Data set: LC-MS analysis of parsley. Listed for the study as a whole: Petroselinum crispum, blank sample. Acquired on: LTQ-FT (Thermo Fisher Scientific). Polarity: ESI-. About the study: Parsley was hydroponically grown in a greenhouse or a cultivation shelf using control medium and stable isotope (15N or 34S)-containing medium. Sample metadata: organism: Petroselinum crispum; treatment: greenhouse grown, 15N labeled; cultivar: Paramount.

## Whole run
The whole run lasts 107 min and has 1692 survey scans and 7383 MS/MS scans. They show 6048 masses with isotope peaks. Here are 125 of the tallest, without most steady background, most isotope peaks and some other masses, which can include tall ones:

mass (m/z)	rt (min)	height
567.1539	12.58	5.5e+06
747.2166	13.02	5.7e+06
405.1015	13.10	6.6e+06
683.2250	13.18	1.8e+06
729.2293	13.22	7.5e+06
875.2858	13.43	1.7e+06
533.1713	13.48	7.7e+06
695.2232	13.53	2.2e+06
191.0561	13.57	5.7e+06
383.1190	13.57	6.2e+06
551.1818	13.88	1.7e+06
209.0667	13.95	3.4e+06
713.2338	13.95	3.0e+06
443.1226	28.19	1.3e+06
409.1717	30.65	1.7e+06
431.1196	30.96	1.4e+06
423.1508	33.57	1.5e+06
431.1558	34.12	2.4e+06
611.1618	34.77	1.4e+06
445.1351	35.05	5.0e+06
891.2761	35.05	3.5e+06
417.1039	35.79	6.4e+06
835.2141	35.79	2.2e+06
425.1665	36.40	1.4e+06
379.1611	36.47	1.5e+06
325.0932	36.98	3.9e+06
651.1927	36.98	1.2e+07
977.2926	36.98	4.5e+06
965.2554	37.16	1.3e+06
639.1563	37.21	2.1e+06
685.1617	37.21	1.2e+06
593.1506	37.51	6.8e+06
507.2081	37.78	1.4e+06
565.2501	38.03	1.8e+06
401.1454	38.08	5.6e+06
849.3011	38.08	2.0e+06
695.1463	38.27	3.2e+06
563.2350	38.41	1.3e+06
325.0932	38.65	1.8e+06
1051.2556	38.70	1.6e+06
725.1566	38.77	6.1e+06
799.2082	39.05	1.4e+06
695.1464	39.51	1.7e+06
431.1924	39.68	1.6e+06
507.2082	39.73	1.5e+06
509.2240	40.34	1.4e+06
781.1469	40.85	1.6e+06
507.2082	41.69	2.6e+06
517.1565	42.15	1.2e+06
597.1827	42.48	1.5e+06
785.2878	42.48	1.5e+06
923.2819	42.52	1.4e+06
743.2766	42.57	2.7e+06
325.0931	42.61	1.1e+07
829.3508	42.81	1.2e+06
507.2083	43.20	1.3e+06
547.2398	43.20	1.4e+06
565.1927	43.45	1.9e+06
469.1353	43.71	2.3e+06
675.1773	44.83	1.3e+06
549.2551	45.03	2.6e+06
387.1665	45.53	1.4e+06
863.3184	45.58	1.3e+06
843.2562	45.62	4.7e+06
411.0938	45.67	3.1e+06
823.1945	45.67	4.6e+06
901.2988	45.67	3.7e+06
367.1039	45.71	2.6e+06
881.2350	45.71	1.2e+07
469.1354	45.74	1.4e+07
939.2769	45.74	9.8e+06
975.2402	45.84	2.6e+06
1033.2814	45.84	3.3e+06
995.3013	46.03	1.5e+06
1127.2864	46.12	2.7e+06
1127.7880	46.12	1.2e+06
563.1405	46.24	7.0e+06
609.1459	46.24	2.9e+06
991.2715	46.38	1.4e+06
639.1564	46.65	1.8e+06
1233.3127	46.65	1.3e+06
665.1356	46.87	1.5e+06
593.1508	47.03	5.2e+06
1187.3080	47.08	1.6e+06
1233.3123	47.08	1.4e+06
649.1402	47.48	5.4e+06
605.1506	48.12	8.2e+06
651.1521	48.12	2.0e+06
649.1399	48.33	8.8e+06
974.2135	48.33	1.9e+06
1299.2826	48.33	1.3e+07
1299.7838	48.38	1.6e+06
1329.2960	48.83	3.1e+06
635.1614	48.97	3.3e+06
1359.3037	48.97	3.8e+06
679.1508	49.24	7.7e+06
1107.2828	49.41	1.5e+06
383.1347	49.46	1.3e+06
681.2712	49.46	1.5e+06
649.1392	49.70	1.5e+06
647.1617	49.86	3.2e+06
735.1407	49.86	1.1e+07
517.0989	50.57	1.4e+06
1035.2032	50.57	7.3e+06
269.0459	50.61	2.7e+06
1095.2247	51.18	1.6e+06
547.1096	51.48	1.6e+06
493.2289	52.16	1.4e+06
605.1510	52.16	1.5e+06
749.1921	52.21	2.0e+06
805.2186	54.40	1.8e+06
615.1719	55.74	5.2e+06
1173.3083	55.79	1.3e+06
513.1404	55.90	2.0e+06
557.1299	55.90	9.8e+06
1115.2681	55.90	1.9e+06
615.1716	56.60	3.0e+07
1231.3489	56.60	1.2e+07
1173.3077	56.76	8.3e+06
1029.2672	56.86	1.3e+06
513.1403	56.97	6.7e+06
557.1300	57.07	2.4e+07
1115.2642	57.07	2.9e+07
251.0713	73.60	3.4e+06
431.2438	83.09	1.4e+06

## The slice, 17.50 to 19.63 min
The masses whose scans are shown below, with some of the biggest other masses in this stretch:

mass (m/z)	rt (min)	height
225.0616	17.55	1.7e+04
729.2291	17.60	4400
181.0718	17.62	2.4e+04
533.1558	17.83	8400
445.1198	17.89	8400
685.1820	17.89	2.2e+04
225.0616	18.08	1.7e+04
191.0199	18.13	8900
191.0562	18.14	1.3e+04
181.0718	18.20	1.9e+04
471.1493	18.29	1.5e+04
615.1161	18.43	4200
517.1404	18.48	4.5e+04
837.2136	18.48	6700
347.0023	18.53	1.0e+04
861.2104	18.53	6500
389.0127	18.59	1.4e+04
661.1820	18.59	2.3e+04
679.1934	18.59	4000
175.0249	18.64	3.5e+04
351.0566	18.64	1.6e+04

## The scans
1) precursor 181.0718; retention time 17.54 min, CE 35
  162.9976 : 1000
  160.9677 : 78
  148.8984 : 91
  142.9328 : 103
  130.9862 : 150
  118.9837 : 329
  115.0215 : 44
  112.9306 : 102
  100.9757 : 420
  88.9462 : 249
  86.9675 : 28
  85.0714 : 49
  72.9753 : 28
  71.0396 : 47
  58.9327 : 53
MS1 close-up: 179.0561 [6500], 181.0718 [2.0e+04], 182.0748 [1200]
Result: Best ion formula, uncertain: C6H13O6-. Some main peaks are unassigned, so the spectrum may be mixed.

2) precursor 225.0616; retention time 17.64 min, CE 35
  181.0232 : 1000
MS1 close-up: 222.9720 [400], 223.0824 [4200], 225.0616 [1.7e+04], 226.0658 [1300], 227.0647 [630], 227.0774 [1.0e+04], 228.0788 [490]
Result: Ion formula C7H13O8-; adduct and structure open. A better scan would help confirm this. Some main peaks are unassigned, so the spectrum may be mixed.

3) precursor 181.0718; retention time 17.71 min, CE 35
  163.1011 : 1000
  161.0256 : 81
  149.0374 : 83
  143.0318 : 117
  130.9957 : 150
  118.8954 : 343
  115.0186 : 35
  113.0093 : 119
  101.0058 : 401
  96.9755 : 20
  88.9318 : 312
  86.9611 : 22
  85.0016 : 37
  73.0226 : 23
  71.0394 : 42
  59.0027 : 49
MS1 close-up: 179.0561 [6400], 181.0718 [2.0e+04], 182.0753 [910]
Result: Neutral losses: C5H8 to 113.0093. Best ion formula, uncertain: C6H13O6-. Some main peaks are unassigned, so the spectrum may be mixed.

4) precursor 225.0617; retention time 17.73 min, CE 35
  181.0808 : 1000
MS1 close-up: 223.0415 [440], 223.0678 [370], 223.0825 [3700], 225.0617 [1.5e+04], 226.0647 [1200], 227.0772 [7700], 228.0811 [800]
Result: Best ion formula, uncertain: C7H13O8-. This ion alone may not settle the call. Some main peaks are unassigned, so the spectrum may be mixed.

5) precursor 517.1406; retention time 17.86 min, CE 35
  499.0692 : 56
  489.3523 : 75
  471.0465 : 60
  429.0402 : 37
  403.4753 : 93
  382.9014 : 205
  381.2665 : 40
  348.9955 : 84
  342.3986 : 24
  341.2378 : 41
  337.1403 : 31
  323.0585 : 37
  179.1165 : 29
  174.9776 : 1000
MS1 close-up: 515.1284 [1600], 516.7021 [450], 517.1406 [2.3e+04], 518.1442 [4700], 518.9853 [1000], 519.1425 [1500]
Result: Best ion formula, uncertain: C18H29O17-. A better scan would help confirm this. Some main peaks are unassigned, so the spectrum may be mixed.

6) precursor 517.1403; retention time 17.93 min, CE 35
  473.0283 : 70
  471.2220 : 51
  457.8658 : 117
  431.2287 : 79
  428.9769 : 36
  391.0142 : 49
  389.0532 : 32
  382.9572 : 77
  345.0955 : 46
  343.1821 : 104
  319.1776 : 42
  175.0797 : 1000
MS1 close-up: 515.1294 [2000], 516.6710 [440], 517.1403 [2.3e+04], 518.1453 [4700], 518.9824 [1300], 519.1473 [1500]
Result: Best ion formula, uncertain: C18H29O17-. A better scan would help confirm this. Some main peaks are unassigned, so the spectrum may be mixed.

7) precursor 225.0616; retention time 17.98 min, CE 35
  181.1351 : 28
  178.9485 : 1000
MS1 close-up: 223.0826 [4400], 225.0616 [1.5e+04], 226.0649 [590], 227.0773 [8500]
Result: Best ion formula, uncertain: C7H13O8-. A better scan would help confirm this. Some main peaks are unassigned, so the spectrum may be mixed.

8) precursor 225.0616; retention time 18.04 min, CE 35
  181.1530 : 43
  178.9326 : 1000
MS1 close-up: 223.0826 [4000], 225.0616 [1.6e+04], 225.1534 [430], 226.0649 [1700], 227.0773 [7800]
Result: Best ion formula, uncertain: C7H13O8-. A better scan would help confirm this. Some main peaks are unassigned, so the spectrum may be mixed.

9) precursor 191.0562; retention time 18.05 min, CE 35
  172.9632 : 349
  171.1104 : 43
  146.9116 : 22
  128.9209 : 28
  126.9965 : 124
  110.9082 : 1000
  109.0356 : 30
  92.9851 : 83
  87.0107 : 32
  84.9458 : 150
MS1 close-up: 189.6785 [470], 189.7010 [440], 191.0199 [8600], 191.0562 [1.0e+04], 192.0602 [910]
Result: Best ion formula, uncertain: C7H11O6-. Some main peaks are unassigned, so the spectrum may be mixed.

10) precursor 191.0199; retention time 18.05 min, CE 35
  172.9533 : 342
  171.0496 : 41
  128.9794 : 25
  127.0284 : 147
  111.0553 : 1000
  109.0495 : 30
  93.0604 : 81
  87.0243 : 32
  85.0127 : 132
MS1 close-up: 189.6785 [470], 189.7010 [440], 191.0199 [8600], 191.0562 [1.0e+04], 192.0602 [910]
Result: Best ion formula, uncertain: C6H7O7-. A better scan would help confirm this. Some main peaks are unassigned, so the spectrum may be mixed. The spectrum may be mixed.

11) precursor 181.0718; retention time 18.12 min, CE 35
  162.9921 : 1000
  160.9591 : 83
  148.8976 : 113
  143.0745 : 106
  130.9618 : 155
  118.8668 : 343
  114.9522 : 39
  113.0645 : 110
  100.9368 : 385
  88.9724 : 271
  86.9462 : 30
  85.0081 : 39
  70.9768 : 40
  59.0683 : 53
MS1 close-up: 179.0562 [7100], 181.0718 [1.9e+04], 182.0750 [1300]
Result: Best ion formula, uncertain: C6H13O6-. Some main peaks are unassigned, so the spectrum may be mixed.

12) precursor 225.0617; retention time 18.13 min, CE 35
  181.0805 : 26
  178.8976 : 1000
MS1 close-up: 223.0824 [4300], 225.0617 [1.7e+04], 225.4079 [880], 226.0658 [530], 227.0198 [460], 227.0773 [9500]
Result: Best ion formula, uncertain: C7H13O8-. A better scan would help confirm this. Some main peaks are unassigned, so the spectrum may be mixed.

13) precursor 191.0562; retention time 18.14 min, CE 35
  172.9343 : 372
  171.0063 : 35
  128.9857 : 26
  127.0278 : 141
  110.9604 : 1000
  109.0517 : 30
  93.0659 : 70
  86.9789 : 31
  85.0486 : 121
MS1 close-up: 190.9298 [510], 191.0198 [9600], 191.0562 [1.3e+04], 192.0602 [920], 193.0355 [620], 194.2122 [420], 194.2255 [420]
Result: Best ion formula, uncertain: C7H11O6-. A better scan would help confirm this. Some main peaks are unassigned, so the spectrum may be mixed.

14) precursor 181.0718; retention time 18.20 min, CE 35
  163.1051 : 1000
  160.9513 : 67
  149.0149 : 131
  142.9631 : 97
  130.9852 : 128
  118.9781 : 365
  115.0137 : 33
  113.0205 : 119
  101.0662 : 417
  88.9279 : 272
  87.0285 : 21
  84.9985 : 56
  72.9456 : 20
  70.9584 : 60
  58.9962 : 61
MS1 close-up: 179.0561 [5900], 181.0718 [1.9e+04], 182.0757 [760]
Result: Best ion formula, uncertain: C6H13O6-. Some main peaks are unassigned, so the spectrum may be mixed.

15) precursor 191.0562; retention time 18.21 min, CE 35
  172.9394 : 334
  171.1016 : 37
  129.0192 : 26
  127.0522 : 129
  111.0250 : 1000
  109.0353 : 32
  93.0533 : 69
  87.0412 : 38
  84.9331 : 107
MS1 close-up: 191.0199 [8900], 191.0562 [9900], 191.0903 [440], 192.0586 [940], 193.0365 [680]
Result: Best ion formula, uncertain: C7H11O6-. A better scan would help confirm this. Some main peaks are unassigned, so the spectrum may be mixed.

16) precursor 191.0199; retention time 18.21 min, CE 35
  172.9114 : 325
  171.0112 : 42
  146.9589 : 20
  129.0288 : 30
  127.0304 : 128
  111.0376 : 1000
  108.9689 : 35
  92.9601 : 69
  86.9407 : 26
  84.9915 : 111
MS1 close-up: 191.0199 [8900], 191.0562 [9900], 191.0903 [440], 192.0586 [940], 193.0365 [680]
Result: Best ion formula, uncertain: C6H7O7-. A better scan would help confirm this. Some main peaks are unassigned, so the spectrum may be mixed. The spectrum may be mixed.

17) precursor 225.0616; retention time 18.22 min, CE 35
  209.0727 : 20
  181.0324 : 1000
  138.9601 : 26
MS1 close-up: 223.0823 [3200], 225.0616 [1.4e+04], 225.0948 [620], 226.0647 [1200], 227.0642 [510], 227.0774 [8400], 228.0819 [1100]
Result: Best ion formula, uncertain: C7H13O8-. A better scan would help confirm this. Some main peaks are unassigned, so the spectrum may be mixed.

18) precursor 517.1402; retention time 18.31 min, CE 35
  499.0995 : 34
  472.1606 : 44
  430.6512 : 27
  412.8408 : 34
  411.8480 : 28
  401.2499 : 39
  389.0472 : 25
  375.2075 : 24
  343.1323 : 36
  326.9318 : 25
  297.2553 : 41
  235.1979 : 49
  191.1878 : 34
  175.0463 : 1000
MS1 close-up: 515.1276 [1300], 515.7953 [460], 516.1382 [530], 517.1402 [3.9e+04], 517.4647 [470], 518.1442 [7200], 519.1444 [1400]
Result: Ranked ion formulas (unconfirmed): C23H25N4O8S- 0.10.

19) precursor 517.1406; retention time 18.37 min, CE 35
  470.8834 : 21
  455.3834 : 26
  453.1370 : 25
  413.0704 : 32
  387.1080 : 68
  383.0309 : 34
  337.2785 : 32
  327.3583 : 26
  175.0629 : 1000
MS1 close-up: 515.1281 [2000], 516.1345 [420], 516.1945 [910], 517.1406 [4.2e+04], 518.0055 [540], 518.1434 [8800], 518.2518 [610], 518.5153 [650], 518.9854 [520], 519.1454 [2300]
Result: Best ion formula, uncertain: C18H29O17-. A better scan would help confirm this.

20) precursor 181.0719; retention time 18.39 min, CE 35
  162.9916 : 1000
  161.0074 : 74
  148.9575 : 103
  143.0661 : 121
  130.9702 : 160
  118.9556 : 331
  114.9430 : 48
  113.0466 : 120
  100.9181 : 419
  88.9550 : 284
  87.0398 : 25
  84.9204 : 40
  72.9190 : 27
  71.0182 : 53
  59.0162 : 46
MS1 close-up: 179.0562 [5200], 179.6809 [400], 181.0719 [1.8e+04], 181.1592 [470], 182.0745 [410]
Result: Best ion formula, uncertain: C6H13O6-. Some main peaks are unassigned, so the spectrum may be mixed.

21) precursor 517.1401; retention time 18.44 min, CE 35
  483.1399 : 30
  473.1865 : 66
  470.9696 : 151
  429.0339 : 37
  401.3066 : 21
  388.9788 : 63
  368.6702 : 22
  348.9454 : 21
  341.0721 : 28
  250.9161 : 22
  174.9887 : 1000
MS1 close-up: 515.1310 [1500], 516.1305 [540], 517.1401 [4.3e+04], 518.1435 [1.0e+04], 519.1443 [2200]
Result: Best ion formula, uncertain: C18H29O17-. A better scan would help confirm this. Confidence 0.70.

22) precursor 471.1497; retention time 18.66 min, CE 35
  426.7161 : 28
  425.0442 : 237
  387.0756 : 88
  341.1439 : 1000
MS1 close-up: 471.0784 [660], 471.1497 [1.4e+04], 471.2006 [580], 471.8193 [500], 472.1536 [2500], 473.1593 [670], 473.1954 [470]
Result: Ranked ion formulas (unconfirmed): C25H29O5P2- 0.82. The first would be C25H30O5P2 as [M-H]-.

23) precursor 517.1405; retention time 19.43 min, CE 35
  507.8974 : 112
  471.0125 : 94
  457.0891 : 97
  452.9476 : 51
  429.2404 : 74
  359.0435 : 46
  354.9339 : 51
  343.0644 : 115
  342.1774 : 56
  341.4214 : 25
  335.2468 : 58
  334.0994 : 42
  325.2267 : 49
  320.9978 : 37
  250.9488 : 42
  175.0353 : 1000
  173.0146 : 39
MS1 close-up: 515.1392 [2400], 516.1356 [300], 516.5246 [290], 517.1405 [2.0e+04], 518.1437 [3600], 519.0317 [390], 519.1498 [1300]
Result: Best ion formula, uncertain: C18H29O17-. A better scan would help confirm this. Some main peaks are unassigned, so the spectrum may be mixed.

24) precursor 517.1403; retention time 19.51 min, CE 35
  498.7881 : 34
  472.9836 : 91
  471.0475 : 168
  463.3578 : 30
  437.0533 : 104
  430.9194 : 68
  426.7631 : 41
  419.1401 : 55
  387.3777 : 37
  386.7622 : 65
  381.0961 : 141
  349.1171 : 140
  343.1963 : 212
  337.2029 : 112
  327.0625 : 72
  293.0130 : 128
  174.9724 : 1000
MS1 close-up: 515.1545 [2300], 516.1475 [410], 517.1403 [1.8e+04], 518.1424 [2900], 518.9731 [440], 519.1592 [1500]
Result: Best ion formula, uncertain: C18H29O17-. A better scan would help confirm this.

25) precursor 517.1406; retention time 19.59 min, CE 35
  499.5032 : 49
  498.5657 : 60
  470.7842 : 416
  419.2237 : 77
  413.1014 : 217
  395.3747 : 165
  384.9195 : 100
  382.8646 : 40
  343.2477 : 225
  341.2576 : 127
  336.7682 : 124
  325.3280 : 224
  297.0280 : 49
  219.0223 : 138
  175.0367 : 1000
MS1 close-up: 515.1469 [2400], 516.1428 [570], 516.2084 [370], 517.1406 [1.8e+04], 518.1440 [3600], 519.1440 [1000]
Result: Best ion formula, uncertain: C18H29O17-. A better scan would help confirm this. Some main peaks are unassigned, so the spectrum may be mixed.

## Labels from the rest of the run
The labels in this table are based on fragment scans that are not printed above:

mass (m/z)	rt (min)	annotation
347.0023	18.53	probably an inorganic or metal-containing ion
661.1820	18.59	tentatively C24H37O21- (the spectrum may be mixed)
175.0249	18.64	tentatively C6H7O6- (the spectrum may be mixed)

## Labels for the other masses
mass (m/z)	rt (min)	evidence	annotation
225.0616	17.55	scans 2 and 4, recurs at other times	probably C7H13O8- (the spectrum may be mixed) (perhaps background, or a peak's tail)
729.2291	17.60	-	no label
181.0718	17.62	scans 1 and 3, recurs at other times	tentatively C6H13O6- (the spectrum may be mixed) (perhaps background, or a peak's tail)
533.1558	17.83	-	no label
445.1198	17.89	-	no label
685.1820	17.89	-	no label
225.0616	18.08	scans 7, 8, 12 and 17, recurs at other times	tentatively C7H13O8- (the spectrum may be mixed) (perhaps background, or a peak's tail)
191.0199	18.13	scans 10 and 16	tentatively C6H7O7- (the spectrum may be mixed)
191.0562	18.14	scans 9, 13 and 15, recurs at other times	tentatively C7H11O6- (the spectrum may be mixed) (perhaps background, or a peak's tail)
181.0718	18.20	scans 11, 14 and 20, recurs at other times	tentatively C6H13O6- (the spectrum may be mixed) (perhaps background, or a peak's tail)
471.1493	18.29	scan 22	no label
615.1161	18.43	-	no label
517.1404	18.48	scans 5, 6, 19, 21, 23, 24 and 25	tentatively C18H29O17- (the spectrum may be mixed)
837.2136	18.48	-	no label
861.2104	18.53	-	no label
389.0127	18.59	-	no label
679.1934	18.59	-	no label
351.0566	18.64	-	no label